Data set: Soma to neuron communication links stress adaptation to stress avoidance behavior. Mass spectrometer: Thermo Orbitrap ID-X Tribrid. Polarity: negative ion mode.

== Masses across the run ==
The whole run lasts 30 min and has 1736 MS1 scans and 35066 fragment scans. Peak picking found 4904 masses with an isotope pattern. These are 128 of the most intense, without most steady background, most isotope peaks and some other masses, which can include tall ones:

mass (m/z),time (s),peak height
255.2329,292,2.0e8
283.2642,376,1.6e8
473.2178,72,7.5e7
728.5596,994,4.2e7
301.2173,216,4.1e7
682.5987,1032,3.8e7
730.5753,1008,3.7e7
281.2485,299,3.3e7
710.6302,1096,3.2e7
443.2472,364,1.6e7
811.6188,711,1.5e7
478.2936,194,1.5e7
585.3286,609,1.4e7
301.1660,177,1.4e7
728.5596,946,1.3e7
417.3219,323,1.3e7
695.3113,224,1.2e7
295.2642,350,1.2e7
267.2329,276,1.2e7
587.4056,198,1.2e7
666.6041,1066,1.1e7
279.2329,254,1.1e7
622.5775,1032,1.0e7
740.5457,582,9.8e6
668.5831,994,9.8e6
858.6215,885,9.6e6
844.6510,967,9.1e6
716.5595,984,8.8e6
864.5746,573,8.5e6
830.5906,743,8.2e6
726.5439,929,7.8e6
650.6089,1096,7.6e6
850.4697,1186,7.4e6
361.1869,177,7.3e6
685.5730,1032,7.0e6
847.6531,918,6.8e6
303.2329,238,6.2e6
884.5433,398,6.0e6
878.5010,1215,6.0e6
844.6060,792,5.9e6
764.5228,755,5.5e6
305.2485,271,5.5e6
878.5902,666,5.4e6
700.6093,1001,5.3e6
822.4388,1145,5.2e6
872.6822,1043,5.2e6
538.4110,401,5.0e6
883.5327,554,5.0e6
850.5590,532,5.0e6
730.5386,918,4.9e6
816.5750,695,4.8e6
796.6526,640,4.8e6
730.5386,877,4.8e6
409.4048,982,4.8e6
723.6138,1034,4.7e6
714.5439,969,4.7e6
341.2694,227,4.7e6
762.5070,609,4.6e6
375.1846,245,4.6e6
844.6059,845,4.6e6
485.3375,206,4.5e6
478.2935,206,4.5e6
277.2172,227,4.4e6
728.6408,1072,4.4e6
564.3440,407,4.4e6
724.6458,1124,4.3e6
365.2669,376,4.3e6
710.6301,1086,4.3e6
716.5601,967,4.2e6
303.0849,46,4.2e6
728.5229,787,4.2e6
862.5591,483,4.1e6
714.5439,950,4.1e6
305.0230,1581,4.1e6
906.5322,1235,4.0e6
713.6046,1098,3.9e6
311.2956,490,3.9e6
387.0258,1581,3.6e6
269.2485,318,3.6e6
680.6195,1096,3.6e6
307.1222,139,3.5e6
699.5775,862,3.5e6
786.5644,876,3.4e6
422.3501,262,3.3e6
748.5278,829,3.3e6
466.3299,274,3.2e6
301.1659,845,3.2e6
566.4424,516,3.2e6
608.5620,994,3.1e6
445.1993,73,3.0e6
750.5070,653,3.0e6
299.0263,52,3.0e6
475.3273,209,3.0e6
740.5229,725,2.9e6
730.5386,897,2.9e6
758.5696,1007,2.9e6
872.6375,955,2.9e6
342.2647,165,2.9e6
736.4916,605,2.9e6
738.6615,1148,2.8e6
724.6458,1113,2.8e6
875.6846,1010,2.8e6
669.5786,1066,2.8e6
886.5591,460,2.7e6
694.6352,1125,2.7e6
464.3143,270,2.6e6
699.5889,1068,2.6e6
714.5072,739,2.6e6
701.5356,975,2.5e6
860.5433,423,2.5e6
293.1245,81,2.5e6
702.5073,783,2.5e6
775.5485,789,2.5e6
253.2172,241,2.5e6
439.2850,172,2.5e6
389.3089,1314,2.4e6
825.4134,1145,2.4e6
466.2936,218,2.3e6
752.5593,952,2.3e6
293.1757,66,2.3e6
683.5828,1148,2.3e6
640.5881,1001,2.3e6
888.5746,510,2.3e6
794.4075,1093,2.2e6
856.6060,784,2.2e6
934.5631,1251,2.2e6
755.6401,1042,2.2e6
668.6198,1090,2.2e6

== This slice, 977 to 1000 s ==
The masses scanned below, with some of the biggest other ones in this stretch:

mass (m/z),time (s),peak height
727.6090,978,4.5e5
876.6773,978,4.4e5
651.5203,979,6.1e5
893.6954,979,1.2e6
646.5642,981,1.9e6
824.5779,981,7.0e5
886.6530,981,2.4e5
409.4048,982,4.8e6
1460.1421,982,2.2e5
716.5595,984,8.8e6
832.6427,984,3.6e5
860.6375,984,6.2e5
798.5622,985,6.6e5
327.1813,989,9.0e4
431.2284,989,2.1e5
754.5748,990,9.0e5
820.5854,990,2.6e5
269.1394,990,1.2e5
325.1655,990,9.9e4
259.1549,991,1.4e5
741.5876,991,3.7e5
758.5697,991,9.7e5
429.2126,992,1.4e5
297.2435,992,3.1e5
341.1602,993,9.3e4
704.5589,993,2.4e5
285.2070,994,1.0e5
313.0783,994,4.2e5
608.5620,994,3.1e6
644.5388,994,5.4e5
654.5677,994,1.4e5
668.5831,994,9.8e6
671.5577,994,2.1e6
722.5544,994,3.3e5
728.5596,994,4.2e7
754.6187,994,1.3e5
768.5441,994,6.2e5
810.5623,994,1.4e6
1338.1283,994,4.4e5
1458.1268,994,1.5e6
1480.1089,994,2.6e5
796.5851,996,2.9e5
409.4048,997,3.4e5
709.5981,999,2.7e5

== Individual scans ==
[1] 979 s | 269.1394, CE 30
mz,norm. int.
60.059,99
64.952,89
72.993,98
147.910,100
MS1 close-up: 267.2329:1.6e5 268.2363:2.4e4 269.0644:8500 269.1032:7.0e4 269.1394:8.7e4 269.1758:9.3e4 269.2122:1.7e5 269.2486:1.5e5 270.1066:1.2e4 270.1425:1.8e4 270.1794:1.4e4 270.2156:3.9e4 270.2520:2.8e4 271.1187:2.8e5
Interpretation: Best ion formula, uncertain: C14H21O5-. (p = 0.56) The spectrum may be mixed.
Fragment ions:
- 72.993 = C2HO3-

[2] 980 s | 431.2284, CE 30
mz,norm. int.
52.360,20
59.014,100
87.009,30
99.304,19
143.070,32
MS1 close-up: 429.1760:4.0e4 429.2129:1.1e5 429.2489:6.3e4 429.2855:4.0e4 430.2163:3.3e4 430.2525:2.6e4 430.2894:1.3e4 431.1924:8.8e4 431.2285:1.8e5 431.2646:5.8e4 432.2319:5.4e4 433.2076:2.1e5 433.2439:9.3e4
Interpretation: Best ion formula, uncertain: C21H35O9-. (p = 0.68).
Fragment ions:
- 143.070 = C7H11O3-
- 87.009 = C3H3O3-
- 59.014 = C2H3O2-

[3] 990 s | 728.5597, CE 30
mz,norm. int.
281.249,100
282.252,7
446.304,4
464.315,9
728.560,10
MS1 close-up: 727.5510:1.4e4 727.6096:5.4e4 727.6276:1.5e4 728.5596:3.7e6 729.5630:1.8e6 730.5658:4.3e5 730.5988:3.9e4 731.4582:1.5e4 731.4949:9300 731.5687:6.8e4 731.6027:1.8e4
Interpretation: C41H79NO7P-; most likely C41H80NO7P as [M-H]-. No structure assigned. (p = 0.99).
Fragment ions:
- 728.560 = precursor
- 464.315 = C23H47NO6P-
- 446.304 = C23H45NO5P-
- 281.249 = C18H33O2-

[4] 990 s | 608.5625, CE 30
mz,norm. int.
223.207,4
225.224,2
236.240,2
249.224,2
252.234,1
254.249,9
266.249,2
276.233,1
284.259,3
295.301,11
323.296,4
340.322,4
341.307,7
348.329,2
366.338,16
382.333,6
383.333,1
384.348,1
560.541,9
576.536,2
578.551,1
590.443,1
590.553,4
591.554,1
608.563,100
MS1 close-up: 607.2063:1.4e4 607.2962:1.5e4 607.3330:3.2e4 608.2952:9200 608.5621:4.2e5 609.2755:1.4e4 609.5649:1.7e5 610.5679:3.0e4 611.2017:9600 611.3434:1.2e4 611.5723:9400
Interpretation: The ion is C38H74NO4-. (p = 1.00).
Fragment ions:
- 608.563 = precursor
- 590.553 = C38H72NO3- (H2O lost)
- 578.551 = C37H72NO3- (CH2O lost)
- 576.536 = C37H70NO3- (CH4O lost)
- 560.541 = C37H70NO2- (CH4O2 lost)
- 384.348 = C23H46NO3-
- 382.333 = C23H44NO3-
- 366.338 = C23H44NO2-
- 341.307 = C21H41O3-
- 340.322 = C21H42NO2-
- 323.296 = C21H39O2-
- 295.301 = C20H39O-
- 284.259 = C17H34NO2-
- 276.233 = C18H30NO-
- 266.249 = C17H32NO-
- 254.249 = C16H32NO-
- 252.234 = C16H30NO-
- 223.207 = C15H27O-

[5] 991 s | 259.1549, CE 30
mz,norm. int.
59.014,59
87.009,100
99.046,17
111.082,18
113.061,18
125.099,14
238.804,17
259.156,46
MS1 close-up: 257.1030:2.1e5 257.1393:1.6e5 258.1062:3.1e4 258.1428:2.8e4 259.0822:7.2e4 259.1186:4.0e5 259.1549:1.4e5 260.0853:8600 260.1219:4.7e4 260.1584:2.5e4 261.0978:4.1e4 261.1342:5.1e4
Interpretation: The ion is C13H23O5-. (p = 1.00).
Fragment ions:
- 259.156 = precursor
- 113.061 = C6H9O2-
- 111.082 = C7H11O-
- 99.046 = C5H7O2-
- 87.009 = C3H3O3-
- 59.014 = C2H3O2-

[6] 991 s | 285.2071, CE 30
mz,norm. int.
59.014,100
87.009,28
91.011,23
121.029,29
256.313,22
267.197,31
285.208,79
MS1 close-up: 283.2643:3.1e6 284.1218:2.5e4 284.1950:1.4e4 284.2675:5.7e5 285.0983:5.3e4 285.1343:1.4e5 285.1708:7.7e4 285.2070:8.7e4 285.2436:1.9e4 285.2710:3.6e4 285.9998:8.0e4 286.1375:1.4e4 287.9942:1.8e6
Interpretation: The ion is C16H29O4-. (p = 1.00).
Fragment ions:
- 285.208 = precursor
- 267.197 = C16H27O3- (H2O lost)
- 121.029 = C7H5O2-
- 87.009 = C3H3O3-
- 59.014 = C2H3O2-

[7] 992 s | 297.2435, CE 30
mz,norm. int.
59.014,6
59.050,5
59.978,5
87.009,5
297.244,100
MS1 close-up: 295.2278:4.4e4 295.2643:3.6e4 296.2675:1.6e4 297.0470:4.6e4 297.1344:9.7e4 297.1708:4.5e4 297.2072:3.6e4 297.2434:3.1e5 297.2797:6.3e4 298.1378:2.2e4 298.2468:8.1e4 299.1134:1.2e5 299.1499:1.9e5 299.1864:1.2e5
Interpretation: The ion is C18H33O3-. (p = 0.91).
Fragment ions:
- 297.244 = precursor
- 87.009 = C3H3O3-
- 59.050 = C3H7O-
- 59.014 = C2H3O2-

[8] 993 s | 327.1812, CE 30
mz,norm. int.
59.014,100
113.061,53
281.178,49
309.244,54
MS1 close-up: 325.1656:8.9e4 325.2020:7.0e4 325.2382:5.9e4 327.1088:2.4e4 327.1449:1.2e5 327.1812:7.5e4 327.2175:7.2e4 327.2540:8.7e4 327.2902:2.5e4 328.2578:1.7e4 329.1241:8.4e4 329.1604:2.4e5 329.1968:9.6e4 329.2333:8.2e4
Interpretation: The ion is C17H27O6-. (p = 0.94).
Fragment ions:
- 113.061 = C6H9O2-
- 59.014 = C2H3O2-

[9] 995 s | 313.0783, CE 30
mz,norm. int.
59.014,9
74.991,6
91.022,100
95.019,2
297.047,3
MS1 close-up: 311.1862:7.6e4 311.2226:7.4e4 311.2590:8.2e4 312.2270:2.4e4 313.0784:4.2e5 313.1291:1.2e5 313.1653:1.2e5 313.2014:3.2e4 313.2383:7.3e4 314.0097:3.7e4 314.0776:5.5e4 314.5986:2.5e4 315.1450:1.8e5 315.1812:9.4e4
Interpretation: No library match. Formula candidates: C11H21O6S2- 0.32.

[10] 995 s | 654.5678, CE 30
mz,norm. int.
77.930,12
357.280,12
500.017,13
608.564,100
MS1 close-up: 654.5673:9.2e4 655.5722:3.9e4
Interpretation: Elutes with scan 4, and together they fit one molecule, C38H75NO4, as [M-H]- there and [M+HCOO]- here. The ion is then C39H76NO6-.

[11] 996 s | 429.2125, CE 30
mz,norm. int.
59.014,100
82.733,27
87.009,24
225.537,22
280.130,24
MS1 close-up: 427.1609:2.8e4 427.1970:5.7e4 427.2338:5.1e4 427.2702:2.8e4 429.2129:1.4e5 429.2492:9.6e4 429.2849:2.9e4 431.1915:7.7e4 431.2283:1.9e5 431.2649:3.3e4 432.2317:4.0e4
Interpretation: Best ion formula, uncertain: C21H33O9-. (p = 0.85).
Fragment ions:
- 87.009 = C3H3O3-
- 59.014 = C2H3O2-

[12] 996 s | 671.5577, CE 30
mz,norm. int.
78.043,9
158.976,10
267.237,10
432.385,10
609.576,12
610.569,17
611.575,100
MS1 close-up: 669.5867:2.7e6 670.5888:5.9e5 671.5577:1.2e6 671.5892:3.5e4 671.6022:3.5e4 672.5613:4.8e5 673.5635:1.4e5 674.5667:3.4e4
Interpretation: Appears at about the same time as scan 4, and together they fit one molecule, C38H75NO4, as [M-H]- there and [M+NO3]- here. Going by this scan only: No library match. Formula candidates: C38H75N2O7- 0.20.

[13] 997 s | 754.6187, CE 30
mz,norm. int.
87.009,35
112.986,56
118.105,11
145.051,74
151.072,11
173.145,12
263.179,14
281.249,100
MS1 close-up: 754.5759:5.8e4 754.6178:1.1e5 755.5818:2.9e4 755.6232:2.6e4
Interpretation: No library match. No formula scored well.

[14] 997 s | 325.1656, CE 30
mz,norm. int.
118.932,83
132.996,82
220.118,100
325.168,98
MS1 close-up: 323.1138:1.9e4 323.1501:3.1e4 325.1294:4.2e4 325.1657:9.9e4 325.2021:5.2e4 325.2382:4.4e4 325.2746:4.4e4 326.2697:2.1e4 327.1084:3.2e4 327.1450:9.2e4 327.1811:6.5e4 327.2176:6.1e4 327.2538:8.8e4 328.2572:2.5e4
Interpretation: Best ion formula, uncertain: C17H25O6-. This ion alone may not settle the call. The spectrum may be mixed.

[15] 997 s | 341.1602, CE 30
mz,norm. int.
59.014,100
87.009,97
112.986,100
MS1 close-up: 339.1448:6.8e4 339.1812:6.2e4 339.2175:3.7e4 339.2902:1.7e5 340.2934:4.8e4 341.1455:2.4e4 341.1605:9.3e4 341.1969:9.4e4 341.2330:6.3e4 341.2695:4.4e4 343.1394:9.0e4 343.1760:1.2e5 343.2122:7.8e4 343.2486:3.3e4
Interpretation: Best ion formula, uncertain: C17H25O7-. This scan alone may not settle the call. (p = 0.81) The spectrum may be mixed.
Fragment ions:
- 87.009 = C3H3O3-
- 59.014 = C2H3O2-

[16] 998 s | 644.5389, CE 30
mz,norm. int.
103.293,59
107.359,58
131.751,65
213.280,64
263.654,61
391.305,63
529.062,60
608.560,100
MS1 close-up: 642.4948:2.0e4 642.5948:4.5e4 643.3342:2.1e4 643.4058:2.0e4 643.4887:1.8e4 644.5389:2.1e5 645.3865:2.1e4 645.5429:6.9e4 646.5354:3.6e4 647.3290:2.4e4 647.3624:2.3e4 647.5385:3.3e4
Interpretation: Appears at about the same time as scan 4, and together they fit one molecule, C38H75NO4, as [M-H]- there and [M+Cl]- here. The ion is then C38H75ClNO4-.

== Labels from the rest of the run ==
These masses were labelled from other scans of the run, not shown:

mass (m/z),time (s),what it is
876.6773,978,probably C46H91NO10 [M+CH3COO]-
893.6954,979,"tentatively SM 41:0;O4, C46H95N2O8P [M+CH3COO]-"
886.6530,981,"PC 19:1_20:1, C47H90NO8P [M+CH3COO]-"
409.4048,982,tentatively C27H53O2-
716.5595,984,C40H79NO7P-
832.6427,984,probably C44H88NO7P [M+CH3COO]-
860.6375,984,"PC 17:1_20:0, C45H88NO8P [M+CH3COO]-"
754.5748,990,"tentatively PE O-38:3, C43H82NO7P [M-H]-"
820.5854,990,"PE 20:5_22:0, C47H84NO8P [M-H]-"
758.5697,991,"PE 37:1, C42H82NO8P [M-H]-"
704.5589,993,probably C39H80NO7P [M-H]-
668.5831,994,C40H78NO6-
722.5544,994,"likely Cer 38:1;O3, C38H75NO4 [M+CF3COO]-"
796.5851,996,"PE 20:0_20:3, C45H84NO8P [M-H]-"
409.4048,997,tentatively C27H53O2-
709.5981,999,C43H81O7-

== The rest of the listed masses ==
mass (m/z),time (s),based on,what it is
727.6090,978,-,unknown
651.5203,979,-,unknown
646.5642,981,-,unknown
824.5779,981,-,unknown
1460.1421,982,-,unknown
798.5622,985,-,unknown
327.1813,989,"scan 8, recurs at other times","C17H27O6- (perhaps background, or a peak's tail)"
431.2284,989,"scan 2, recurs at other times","tentatively C21H35O9- (perhaps background, or a peak's tail)"
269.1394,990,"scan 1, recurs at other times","tentatively C14H21O5- (the spectrum may be mixed) (perhaps background, or a peak's tail)"
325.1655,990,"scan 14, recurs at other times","tentatively C17H25O6- (the spectrum may be mixed) (perhaps background, or a peak's tail)"
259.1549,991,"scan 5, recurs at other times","C13H23O5- (perhaps background, or a peak's tail)"
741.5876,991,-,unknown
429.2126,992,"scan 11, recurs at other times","tentatively C21H33O9- (perhaps background, or a peak's tail)"
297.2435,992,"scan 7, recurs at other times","C18H33O3- (perhaps background, or a peak's tail)"
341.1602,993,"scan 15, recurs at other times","tentatively C17H25O7- (the spectrum may be mixed) (perhaps background, or a peak's tail)"
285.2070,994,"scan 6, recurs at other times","C16H29O4- (perhaps background, or a peak's tail)"
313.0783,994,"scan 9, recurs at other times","unknown (perhaps background, or a peak's tail)"
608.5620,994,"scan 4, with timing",probably [M-H]- of the molecule that gives 722.5544 (likely Cer 38:1;O3)
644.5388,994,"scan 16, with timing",probably [M+Cl]- of the molecule that gives 722.5544 (likely Cer 38:1;O3)
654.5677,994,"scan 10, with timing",probably [M+HCOO]- of the molecule that gives 722.5544 (likely Cer 38:1;O3)
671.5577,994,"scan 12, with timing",probably [M+NO3]- of the molecule that gives 722.5544 (likely Cer 38:1;O3)
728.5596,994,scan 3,probably C41H80NO7P [M-H]-
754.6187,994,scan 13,unknown
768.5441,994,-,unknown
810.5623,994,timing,probably [M-H+CH3COONa]- of the molecule that gives 728.5596 (C41H80NO7P)
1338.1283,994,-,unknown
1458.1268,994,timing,probably [2M-H]- of the molecule that gives 728.5596 (C41H80NO7P)
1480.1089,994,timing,probably [2M+Na-2H]- of the molecule that gives 728.5596 (C41H80NO7P)

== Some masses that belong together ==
- At 994 s, 5 masses probably come from one molecule, likely Cer 38:1;O3 (C38H75NO4): 722.5544 [M+CF3COO]-, 608.5620 [M-H]-, 654.5677 [M+HCOO]-, 644.5388 [M+Cl]- and 671.5577 [M+NO3]-.
- At 994 s, 4 masses probably come from one molecule, C41H80NO7P: 728.5596 [M-H]-, 810.5623 [M-H+CH3COONa]-, 1458.1268 [2M-H]- and 1480.1089 [2M+Na-2H]-.